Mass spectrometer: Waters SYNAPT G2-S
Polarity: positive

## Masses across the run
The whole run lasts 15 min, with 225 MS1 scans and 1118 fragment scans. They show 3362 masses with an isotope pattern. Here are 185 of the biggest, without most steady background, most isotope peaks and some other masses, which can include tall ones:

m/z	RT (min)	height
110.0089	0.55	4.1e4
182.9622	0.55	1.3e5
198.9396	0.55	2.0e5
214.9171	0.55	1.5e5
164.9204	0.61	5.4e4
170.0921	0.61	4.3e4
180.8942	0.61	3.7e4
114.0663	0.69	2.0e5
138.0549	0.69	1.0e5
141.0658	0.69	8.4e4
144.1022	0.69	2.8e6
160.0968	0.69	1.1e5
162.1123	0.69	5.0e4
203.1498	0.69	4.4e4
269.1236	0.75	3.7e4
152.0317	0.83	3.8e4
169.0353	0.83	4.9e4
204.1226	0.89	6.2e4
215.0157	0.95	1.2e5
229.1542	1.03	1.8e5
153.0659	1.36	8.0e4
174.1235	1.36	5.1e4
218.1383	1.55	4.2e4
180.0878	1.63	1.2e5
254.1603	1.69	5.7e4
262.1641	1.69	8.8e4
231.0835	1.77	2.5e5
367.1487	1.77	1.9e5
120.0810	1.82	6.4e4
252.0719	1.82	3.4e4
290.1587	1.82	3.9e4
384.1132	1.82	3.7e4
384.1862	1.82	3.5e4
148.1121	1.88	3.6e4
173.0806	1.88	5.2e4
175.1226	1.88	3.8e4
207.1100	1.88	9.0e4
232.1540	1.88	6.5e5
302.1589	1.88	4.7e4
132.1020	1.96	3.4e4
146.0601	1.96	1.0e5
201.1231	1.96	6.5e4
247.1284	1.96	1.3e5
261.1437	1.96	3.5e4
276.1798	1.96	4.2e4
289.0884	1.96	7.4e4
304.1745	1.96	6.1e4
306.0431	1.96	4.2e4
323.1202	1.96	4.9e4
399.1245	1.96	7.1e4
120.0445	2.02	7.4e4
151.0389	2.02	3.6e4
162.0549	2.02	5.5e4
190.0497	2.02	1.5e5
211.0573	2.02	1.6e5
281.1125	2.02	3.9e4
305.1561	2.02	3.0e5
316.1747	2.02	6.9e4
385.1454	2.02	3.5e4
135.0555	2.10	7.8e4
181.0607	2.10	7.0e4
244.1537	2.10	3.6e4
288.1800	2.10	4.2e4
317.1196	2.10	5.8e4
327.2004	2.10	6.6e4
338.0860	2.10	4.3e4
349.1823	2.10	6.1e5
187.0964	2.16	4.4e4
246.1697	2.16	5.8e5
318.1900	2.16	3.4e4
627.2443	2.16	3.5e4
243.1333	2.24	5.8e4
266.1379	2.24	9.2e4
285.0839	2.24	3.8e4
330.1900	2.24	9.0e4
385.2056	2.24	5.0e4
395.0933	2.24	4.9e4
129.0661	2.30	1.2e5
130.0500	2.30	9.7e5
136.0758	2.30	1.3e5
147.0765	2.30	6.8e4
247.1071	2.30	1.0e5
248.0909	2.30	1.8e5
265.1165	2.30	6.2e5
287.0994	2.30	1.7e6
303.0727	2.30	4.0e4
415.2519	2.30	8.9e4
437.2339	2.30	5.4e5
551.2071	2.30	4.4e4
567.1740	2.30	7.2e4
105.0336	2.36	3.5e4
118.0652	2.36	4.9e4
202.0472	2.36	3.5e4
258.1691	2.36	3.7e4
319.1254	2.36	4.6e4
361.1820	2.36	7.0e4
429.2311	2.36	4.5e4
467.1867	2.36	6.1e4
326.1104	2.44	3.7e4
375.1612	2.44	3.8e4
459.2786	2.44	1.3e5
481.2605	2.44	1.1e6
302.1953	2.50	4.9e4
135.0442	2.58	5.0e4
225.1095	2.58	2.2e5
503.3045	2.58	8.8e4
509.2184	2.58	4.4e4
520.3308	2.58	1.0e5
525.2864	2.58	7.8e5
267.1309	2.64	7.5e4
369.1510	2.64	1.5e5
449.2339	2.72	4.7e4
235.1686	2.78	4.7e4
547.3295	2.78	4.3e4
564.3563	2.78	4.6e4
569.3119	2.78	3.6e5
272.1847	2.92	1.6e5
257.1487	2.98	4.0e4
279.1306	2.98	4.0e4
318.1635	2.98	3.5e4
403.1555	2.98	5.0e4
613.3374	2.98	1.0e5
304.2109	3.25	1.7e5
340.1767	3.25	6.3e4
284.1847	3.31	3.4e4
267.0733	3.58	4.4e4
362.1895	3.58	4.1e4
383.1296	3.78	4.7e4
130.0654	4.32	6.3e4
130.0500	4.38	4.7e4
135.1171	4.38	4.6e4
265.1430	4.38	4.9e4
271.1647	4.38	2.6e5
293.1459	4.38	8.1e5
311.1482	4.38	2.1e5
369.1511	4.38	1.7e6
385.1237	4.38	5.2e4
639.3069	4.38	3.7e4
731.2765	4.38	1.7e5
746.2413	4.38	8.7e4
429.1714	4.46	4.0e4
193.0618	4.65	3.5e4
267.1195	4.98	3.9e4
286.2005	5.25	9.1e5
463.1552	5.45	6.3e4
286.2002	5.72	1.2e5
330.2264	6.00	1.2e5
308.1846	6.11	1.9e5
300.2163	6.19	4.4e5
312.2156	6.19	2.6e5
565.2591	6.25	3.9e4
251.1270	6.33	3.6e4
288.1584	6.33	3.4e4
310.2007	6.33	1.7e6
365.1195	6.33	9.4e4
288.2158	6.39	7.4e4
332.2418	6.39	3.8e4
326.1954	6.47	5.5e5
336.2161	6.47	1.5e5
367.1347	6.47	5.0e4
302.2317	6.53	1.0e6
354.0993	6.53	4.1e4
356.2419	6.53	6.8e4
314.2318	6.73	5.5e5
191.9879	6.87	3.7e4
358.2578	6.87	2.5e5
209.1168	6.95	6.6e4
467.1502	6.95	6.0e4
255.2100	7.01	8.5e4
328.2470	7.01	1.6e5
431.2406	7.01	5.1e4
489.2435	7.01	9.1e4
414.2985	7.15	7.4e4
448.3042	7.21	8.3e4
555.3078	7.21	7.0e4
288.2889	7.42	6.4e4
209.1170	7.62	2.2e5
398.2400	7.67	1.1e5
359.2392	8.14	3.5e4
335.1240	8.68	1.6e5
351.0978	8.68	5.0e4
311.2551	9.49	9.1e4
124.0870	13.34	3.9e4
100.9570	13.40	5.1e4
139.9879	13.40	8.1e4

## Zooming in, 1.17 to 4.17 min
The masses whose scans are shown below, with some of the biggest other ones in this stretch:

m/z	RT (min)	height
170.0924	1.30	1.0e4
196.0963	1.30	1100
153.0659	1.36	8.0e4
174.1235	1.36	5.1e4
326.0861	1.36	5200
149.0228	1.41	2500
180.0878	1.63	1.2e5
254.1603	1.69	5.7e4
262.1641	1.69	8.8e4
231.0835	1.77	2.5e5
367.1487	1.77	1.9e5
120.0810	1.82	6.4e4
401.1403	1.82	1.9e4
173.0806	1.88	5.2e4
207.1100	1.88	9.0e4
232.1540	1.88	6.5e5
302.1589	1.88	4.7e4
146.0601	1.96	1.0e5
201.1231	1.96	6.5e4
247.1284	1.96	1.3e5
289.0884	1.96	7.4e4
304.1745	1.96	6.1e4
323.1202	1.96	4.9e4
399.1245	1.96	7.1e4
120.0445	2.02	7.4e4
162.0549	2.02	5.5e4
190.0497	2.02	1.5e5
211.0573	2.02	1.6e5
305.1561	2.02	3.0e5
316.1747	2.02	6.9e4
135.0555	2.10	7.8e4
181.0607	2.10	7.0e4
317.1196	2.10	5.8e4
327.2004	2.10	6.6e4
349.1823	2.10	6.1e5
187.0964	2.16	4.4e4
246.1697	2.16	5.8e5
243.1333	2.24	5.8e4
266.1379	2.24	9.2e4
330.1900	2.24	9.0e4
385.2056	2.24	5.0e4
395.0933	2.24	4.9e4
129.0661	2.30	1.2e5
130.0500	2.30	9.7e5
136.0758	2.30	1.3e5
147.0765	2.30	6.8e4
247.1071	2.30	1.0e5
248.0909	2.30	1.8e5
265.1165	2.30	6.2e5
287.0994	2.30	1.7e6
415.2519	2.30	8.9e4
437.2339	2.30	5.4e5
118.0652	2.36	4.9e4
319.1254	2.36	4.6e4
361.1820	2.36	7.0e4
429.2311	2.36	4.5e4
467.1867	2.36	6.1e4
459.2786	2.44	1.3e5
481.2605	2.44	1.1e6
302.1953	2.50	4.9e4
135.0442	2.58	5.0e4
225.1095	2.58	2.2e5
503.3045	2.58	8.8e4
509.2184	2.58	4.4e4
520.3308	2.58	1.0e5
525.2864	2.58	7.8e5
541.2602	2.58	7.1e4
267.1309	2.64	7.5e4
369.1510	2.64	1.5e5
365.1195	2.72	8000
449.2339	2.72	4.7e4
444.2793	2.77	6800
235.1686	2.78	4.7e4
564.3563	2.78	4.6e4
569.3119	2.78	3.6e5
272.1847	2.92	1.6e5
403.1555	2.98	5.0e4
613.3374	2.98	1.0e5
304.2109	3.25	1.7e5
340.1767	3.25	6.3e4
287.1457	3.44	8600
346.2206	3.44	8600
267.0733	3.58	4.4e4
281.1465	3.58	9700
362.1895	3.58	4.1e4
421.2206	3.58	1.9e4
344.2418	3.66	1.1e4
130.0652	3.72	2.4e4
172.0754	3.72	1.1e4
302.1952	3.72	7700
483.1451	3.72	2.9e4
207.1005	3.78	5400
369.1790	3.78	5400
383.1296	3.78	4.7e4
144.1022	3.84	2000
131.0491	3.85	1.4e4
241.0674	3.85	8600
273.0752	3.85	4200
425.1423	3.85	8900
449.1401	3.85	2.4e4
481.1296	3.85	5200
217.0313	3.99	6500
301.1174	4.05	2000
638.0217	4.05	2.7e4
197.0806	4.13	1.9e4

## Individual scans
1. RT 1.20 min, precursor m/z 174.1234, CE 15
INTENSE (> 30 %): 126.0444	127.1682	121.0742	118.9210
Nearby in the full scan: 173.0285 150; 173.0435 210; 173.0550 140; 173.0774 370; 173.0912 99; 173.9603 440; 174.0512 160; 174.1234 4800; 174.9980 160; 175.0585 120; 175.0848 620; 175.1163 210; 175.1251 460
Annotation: Tentative composition C7H16N3O2+. Some main peaks are unassigned, so the spectrum may be mixed.

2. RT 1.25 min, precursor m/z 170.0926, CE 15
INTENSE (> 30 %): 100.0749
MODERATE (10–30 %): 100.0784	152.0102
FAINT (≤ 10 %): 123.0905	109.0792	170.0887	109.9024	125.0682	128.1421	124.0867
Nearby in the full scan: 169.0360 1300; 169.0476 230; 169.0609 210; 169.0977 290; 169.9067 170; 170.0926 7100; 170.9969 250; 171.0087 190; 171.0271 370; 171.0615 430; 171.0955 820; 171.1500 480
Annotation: C7H12N3O2+; most likely C7H11N3O2 as [M+H]+. No structure assigned.
Candidates for C7H11N3O2 [M+H]+, with the chance of each:
Ipronidazole, CC(C)c1ncc([N+](=O)[O-])n1C 14%
not listed 86%
Assigned peaks:
100.0749 = C5H10NO+
124.0867 = C6H10N3+

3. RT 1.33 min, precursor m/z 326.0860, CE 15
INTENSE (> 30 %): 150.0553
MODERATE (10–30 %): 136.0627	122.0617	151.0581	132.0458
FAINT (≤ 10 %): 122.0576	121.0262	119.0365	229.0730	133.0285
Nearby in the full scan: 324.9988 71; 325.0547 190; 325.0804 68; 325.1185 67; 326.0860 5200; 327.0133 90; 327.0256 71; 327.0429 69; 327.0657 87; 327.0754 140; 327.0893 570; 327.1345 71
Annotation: Tentative composition C14H16NO8+.
Assigned peaks:
132.0458 = C8H6NO+
150.0553 = C8H8NO2+

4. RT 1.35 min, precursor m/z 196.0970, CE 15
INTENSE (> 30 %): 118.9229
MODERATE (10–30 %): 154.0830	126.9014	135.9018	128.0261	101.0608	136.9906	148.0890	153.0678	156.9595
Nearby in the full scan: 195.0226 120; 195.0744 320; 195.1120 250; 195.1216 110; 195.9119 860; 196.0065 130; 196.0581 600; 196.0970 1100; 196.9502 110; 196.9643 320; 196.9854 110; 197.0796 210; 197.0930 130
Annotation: Tentative composition C10H14NO3+. A better scan would help confirm this. Some main peaks are unassigned, so the spectrum may be mixed. The spectrum may be mixed.

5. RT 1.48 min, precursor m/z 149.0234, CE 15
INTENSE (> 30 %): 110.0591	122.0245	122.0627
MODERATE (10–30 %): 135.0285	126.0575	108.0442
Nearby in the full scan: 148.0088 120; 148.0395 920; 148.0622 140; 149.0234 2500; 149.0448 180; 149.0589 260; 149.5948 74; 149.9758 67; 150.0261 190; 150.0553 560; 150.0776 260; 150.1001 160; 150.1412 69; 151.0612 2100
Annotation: Tentative composition C8H5O3+. Another ion of the same compound would help confirm this. Some main peaks are unassigned, so the spectrum may be mixed.

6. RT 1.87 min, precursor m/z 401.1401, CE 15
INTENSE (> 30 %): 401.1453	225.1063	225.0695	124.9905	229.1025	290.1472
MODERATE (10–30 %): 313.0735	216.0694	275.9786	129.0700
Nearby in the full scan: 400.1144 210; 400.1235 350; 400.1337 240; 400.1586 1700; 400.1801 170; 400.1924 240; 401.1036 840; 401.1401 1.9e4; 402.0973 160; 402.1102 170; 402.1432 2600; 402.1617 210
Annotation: Tentative composition C14H21N6O8+. Another ion of the same compound would help confirm this.
Assigned peaks:
129.0700 = C10H9+
229.1025 = C6H17N2O7+
401.1453 = C14H21N6O8+ (precursor)

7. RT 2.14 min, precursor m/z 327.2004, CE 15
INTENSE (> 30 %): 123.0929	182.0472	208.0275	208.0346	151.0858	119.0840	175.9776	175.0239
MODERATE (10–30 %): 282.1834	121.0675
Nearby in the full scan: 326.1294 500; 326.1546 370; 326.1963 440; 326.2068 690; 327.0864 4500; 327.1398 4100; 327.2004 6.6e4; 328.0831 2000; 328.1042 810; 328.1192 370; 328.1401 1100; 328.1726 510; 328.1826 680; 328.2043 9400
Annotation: Low-mass fragments fit 123.0929 C7H11N2+.

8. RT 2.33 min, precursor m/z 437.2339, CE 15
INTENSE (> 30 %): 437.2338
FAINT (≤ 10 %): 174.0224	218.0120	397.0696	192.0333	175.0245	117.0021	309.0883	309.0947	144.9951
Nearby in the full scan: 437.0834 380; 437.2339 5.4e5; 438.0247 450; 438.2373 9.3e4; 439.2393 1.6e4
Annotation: Composition C18H38NaO10+; not identified further. Another ion of the same compound would help confirm this.

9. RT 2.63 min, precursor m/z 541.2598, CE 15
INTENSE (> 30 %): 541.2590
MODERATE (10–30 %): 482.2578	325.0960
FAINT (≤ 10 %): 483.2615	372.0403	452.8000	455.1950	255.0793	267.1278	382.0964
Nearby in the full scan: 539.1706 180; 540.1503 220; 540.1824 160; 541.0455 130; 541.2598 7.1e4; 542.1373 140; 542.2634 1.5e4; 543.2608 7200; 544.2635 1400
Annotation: Tentative composition C22H46KO12+. Another ion of the same compound would help confirm this.

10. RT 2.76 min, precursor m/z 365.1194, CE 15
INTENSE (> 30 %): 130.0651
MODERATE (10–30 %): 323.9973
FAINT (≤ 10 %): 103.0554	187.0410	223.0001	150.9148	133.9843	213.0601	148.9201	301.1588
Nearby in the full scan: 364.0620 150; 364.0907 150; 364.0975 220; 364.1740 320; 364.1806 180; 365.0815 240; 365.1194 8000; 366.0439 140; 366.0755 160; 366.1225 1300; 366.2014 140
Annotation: Low-mass fragments fit 130.0651 C9H8N+, 103.0554 C8H7+.

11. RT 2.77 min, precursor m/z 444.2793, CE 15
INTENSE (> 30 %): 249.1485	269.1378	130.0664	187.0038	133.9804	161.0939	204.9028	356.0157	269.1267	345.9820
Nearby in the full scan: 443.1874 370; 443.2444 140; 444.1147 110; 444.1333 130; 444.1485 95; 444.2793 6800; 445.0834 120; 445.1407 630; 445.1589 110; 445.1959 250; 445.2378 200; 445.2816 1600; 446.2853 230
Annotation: Low-mass fragments fit 130.0664 C9H8N+.

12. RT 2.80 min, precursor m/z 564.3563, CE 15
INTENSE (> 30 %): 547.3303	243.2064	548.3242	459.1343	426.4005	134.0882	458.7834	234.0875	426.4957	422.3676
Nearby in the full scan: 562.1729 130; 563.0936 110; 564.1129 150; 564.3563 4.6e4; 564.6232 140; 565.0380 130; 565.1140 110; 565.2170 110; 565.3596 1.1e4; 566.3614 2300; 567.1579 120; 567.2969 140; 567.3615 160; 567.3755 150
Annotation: Tentative composition C24H54NO13+. Another ion of the same compound would help confirm this. Some main peaks are unassigned, so the spectrum may be mixed.

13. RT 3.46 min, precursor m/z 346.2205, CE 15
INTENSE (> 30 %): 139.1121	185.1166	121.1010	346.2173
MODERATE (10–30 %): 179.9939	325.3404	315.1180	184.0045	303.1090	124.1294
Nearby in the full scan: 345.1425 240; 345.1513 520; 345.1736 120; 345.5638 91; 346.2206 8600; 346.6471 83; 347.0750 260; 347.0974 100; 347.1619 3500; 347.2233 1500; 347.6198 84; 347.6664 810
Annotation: Tentative formulas, best first: C17H32NO6+, score 0.18.

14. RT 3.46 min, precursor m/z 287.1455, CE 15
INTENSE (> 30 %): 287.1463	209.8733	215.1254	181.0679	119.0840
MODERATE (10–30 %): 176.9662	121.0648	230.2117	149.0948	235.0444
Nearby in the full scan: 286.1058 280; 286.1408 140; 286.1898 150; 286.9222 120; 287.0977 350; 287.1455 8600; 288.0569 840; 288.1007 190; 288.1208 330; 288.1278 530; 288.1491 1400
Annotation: Not annotated.

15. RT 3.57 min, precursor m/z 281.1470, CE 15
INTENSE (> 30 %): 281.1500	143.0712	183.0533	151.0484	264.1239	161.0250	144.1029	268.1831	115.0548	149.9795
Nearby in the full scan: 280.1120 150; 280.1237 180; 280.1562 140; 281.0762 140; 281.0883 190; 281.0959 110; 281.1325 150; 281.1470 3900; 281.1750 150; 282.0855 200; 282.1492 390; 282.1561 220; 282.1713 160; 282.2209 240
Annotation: Tentative composition C12H22N2NaO4+. Another ion of the same compound would help confirm this.

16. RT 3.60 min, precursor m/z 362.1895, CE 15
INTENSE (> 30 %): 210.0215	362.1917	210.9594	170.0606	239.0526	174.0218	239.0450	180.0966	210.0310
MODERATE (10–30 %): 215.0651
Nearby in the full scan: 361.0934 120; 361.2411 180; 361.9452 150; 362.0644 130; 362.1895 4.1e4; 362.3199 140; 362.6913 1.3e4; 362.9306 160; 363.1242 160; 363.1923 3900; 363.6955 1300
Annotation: No confident match or formula.

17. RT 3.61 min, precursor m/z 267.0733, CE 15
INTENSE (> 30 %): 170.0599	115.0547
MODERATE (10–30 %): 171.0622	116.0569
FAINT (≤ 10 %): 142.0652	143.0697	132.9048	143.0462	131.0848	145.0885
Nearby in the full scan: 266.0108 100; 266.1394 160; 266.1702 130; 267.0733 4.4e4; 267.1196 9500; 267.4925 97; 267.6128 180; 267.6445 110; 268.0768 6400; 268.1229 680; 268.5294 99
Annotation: Tentative composition C13H12N2NaO3+. A better scan would help confirm this.
Candidates for C13H12N2O3 [M+Na]+, with the chance of each:
2-[3-(1H-indol-2-yl)prop-2-enoylamino]acetic acid, O=C(O)CNC(=O)C=Cc1cc2ccccc2[nH]1 11%
Indolyl-3-acryloylglycine, O=C(O)CNC(=O)C=Cc1c[nH]c2ccccc12 4%
not listed 85%
Assigned peaks:
115.0547 = C9H7+
142.0652 = C10H8N+
170.0599 = C11H8NO+

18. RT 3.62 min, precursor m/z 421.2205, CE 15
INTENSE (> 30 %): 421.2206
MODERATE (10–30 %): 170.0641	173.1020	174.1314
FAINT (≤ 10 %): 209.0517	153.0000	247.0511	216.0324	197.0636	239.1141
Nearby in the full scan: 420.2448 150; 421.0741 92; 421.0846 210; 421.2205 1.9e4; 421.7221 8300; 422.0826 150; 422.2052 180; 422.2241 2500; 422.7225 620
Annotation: Low-mass fragments fit 173.1020 C6H13N4O2+.

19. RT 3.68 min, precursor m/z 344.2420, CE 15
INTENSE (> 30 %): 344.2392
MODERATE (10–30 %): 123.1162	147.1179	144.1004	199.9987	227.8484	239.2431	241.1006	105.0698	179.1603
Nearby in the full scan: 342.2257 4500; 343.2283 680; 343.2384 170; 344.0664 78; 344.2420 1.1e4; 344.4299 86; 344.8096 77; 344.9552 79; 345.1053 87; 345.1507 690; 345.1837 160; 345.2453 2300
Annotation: Low-mass fragments fit 147.1179 C11H15+, 105.0698 C8H9+.

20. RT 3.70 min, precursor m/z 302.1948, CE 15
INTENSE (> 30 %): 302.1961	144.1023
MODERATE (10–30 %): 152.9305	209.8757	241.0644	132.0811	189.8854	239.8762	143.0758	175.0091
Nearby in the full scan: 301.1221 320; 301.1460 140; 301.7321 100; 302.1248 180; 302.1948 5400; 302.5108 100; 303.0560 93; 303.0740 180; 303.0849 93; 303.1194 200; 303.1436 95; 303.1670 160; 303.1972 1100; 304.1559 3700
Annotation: Tentative composition C15H28NO5+. Another ion of the same compound would help confirm this. Some main peaks are unassigned, so the spectrum may be mixed.

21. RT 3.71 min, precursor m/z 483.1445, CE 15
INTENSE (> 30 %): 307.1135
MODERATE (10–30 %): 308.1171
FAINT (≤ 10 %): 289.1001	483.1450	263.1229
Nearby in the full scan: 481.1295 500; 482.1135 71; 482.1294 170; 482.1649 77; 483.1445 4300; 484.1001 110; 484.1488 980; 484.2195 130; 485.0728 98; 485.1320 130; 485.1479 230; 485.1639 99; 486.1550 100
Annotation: Tentative composition C20H28NaO12+.
Assigned peaks:
307.1135 = C14H20NaO6+
483.1450 = C20H28NaO12+ (precursor)

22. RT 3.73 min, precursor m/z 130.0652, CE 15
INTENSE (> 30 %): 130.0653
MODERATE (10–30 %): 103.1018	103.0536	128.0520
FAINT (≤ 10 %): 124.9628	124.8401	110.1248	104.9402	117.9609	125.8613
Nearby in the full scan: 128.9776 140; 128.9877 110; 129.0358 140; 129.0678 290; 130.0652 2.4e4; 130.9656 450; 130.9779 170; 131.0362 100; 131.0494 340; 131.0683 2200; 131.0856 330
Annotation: Tentative composition C9H8N+.

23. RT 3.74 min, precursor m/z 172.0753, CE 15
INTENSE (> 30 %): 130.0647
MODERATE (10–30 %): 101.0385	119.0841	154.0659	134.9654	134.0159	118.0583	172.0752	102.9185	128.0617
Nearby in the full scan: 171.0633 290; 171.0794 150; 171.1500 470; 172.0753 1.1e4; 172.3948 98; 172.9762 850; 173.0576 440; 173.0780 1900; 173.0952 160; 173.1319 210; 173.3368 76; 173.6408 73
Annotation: C11H10NO+; most likely C11H9NO as [M+H]+. No structure assigned. A better scan would help confirm this.
Assigned peaks:
101.0385 = C8H5+
130.0647 = C9H8N+
154.0659 = C11H8N+
172.0752 = C11H10NO+ (precursor)

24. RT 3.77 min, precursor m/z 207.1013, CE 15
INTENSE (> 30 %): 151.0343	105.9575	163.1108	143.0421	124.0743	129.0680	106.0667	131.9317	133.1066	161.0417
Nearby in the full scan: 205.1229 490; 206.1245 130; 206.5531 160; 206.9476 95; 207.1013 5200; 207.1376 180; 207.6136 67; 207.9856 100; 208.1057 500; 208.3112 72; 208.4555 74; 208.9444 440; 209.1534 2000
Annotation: Tentative composition C12H15O3+. May be an in-source fragment. Some main peaks are unassigned, so the spectrum may be mixed.

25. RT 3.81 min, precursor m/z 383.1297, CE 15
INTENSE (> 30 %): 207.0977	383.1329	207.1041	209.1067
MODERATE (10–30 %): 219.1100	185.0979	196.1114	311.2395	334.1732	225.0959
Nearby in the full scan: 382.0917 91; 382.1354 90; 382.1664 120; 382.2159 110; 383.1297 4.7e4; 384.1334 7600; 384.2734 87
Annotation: Tentative composition C16H24NaO9+. A better scan would help confirm this. Some main peaks are unassigned, so the spectrum may be mixed.

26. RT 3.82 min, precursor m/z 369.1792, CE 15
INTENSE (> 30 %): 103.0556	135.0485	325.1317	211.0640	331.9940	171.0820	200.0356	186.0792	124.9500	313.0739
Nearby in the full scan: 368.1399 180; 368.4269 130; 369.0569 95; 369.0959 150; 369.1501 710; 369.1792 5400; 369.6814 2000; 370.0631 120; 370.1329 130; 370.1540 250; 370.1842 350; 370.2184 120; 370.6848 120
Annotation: Tentative composition C21H25N2O4+. A better scan would help confirm this. Some main peaks are unassigned, so the spectrum may be mixed.

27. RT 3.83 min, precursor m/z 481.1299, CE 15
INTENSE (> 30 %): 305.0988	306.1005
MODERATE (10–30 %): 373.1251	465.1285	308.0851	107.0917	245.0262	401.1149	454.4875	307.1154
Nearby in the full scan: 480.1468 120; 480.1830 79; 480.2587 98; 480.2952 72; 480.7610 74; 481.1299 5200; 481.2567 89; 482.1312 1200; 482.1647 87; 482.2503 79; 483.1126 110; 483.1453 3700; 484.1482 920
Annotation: Mass differences fit C6H8O6 to 305.0988.

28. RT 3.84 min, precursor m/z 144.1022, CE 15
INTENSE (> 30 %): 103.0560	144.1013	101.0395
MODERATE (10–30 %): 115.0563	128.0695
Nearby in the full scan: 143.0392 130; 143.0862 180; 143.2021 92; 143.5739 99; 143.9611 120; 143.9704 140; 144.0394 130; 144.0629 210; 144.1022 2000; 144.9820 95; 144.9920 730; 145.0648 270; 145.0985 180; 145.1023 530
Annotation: Tentative composition C7H14NO2+. Some main peaks are unassigned, so the spectrum may be mixed. The spectrum may be mixed.

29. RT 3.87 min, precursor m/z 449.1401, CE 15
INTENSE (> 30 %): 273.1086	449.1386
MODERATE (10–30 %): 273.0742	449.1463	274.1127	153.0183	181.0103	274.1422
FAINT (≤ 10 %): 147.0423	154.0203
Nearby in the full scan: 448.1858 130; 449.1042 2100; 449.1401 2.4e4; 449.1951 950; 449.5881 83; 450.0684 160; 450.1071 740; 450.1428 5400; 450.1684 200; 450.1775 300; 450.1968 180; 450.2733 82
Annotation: C20H26NaO10+; most likely C20H26O10 as [M+Na]+. No structure assigned. A better scan would help confirm this.
Assigned peaks:
147.0423 = C7H8NaO2+
153.0183 = C7H5O4+
181.0103 = C6H6NaO5+
273.1086 = C14H18NaO4+
449.1386 = C20H26NaO10+ (precursor)
449.1463 = C20H26NaO10+ (precursor)

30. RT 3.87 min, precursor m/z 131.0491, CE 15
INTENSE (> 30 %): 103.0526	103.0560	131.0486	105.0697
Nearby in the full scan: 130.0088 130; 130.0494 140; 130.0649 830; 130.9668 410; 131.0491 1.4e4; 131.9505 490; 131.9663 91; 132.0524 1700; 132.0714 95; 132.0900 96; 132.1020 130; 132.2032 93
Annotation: Composition C9H7O+; not identified further. A better scan would help confirm this.

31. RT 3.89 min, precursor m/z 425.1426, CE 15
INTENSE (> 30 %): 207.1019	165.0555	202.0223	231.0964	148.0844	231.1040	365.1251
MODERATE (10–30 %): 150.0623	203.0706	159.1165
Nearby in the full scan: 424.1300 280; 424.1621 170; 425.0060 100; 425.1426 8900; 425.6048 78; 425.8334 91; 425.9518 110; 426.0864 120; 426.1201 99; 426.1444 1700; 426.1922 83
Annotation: Tentative composition C20H25O10+. A better scan would help confirm this. Some main peaks are unassigned, so the spectrum may be mixed.

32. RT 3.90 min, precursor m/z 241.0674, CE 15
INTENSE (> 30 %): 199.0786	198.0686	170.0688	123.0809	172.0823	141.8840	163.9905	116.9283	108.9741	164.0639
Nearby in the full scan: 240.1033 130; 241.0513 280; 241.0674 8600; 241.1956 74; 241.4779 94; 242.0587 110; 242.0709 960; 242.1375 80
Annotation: Unknown.

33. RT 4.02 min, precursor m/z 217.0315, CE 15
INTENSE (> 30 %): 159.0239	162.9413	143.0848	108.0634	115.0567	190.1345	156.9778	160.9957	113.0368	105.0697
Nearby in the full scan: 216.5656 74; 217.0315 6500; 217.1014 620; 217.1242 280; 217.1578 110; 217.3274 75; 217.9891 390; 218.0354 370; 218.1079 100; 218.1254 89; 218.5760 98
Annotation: Unassigned.

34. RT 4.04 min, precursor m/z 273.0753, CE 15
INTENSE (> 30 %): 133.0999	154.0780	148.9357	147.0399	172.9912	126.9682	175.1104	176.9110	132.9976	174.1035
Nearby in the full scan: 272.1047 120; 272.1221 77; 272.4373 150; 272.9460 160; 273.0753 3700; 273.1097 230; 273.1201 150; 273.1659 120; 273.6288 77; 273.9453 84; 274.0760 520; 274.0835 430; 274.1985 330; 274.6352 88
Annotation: Elutes with scan 29, which has this ion among its fragments, so it may be a piece broken off in the ion source. Without that clue: Composition C15H13O5+; not identified further. A better scan would help confirm this. Some main peaks are unassigned, so the spectrum may be mixed.

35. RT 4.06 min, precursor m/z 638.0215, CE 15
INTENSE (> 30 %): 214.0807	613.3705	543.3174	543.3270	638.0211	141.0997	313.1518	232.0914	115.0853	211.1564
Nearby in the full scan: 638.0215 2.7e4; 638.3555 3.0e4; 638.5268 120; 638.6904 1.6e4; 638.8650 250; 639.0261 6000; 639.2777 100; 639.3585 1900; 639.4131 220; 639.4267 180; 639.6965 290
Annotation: Low-mass fragments fit 115.0853 C5H11N2O+. The spectrum may be mixed.

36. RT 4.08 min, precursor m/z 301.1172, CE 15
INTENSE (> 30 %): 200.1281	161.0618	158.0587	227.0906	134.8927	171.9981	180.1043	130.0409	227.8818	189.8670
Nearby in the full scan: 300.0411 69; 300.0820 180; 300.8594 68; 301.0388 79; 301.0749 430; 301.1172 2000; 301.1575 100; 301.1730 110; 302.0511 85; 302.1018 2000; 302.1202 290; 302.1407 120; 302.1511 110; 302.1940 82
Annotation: Tentative composition C16H17N2O4+. A better scan would help confirm this. Some main peaks are unassigned, so the spectrum may be mixed.

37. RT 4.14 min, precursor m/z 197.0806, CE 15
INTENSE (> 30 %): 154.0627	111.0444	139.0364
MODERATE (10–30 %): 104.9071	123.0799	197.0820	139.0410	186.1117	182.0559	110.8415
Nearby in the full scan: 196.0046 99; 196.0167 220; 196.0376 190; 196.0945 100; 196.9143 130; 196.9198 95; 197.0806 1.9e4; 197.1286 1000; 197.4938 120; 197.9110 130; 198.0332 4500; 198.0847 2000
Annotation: Composition C10H13O4+; not identified further. Some main peaks are unassigned, so the spectrum may be mixed.

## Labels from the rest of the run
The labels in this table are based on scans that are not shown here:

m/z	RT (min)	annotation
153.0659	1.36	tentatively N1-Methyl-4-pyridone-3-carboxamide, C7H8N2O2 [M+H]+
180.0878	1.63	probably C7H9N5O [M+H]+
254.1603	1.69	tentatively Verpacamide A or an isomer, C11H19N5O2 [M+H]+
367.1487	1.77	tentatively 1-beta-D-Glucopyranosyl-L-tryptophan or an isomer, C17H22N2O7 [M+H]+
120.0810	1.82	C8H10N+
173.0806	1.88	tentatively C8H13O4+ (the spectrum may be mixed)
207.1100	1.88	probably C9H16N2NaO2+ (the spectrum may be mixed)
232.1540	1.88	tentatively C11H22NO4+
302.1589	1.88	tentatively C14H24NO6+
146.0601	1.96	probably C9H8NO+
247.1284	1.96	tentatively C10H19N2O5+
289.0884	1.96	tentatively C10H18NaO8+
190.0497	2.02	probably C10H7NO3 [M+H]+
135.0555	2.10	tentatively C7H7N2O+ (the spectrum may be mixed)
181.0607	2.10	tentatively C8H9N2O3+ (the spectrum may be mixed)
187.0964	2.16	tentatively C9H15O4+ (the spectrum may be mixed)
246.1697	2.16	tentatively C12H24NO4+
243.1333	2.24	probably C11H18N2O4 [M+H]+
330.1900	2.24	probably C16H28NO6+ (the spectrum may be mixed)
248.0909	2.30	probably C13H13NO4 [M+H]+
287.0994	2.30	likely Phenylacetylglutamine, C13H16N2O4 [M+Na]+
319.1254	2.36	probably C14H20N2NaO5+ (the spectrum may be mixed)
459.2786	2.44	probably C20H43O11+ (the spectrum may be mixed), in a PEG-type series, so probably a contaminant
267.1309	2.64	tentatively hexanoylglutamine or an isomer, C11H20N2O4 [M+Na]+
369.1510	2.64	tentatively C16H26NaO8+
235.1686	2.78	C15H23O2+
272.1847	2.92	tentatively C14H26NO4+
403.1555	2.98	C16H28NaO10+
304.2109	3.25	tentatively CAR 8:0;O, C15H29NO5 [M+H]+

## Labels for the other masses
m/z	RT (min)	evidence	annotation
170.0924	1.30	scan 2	probably C7H11N3O2 [M+H]+
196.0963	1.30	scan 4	tentatively C10H14NO3+ (the spectrum may be mixed)
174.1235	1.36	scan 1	tentatively C7H16N3O2+ (the spectrum may be mixed)
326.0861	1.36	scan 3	tentatively C14H16NO8+
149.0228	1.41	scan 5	tentatively C8H5O3+ (the spectrum may be mixed)
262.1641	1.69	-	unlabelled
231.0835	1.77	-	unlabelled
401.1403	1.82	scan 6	tentatively C14H21N6O8+
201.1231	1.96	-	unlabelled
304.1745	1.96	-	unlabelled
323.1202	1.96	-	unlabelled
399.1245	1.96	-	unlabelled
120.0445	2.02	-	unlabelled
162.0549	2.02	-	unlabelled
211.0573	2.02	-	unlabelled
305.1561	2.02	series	likely a PEG-type polymer or detergent, one of a series with steps of C2H4O
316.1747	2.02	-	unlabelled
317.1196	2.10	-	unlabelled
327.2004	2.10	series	likely a PEG-type polymer or detergent, one of a series with steps of C2H4O
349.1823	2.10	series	likely a PEG-type polymer or detergent, one of a series with steps of C2H4O
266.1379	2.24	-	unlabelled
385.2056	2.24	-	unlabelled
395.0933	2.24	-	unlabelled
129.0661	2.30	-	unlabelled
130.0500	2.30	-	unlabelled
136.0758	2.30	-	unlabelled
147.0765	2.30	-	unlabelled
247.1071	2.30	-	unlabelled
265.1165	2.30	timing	probably [M+H]+ of the molecule that gives 287.0994 (likely Phenylacetylglutamine)
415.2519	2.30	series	likely a PEG-type polymer or detergent, one of a series with steps of C2H4O
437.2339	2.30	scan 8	probably C18H38NaO10+, in a PEG-type series, so probably a contaminant
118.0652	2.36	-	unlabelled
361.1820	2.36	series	likely a PEG-type polymer or detergent, one of a series with steps of C2H4O
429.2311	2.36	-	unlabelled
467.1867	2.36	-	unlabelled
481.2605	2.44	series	likely a PEG-type polymer or detergent, one of a series with steps of C2H4O
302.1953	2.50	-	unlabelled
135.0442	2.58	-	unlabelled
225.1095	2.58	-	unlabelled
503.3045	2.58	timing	probably [M+H]+ of the molecule that gives 541.2602 (tentatively C22H46O12)
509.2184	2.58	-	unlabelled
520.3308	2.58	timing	probably [M+NH4]+ of the molecule that gives 541.2602 (tentatively C22H46O12)
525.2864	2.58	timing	probably [M+Na]+ of the molecule that gives 541.2602 (tentatively C22H46O12)
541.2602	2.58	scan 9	tentatively C22H46KO12+, which with 503.3045, 525.2864 and 520.3308 fits [M+K]+ of C22H46O12
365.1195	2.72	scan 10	unlabelled
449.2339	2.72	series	likely a PEG-type polymer or detergent, one of a series with steps of C2H4O
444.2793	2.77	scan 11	unlabelled
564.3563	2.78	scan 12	tentatively C24H54NO13+ (the spectrum may be mixed)
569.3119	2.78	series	likely a PEG-type polymer or detergent, one of a series with steps of C2H4O
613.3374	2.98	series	likely a PEG-type polymer or detergent, one of a series with steps of C2H4O
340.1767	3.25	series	likely a PEG-type polymer or detergent, one of a series with steps of C2H4O
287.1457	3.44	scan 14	unlabelled
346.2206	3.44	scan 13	unlabelled
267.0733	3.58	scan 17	tentatively C13H12N2NaO3+
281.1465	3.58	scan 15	tentatively C12H22N2NaO4+
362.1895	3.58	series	likely a PEG-type polymer or detergent, one of a series with steps of C2H4O
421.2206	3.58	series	likely a PEG-type polymer or detergent, one of a series with steps of C2H4O
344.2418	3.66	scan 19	unlabelled
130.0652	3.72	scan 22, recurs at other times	tentatively C9H8N+ (perhaps background, or a peak's tail)
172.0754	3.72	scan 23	probably C11H9NO [M+H]+
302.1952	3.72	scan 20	tentatively C15H28NO5+ (the spectrum may be mixed)
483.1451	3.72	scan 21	tentatively C20H28NaO12+
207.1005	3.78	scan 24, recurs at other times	tentatively C12H15O3+ (the spectrum may be mixed) (perhaps background, or a peak's tail)
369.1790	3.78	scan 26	tentatively C21H25N2O4+ (the spectrum may be mixed)
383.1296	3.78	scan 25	tentatively C16H24NaO9+ (the spectrum may be mixed)
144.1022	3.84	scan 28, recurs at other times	tentatively C7H14NO2+ (the spectrum may be mixed) (perhaps background, or a peak's tail)
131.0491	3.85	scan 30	probably C9H7O+
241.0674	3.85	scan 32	unlabelled
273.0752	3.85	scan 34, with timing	C15H13O5+, probably an in-source fragment of the molecule that gives 449.1401 (C20H26O10)
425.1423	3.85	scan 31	tentatively C20H25O10+ (the spectrum may be mixed)
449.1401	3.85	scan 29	probably C20H26O10 [M+Na]+
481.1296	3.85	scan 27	unlabelled
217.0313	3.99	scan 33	unlabelled
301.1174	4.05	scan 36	tentatively C16H17N2O4+ (the spectrum may be mixed)
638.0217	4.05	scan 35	unlabelled
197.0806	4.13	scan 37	probably C10H13O4+ (the spectrum may be mixed)

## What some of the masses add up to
- At 2.30 min, 2 masses probably come from one molecule, likely Phenylacetylglutamine (C13H16N2O4): 287.0994 [M+Na]+ and 265.1165 [M+H]+.
- At 2.58 min, 4 masses probably come from one molecule, C22H46O12: 541.2602 [M+K]+, 503.3045 [M+H]+, 525.2864 [M+Na]+ and 520.3308 [M+NH4]+.
- At 3.85 min, 2 masses probably come from one molecule, C20H26O10: 449.1401 [M+Na]+ and 273.0752 fragment.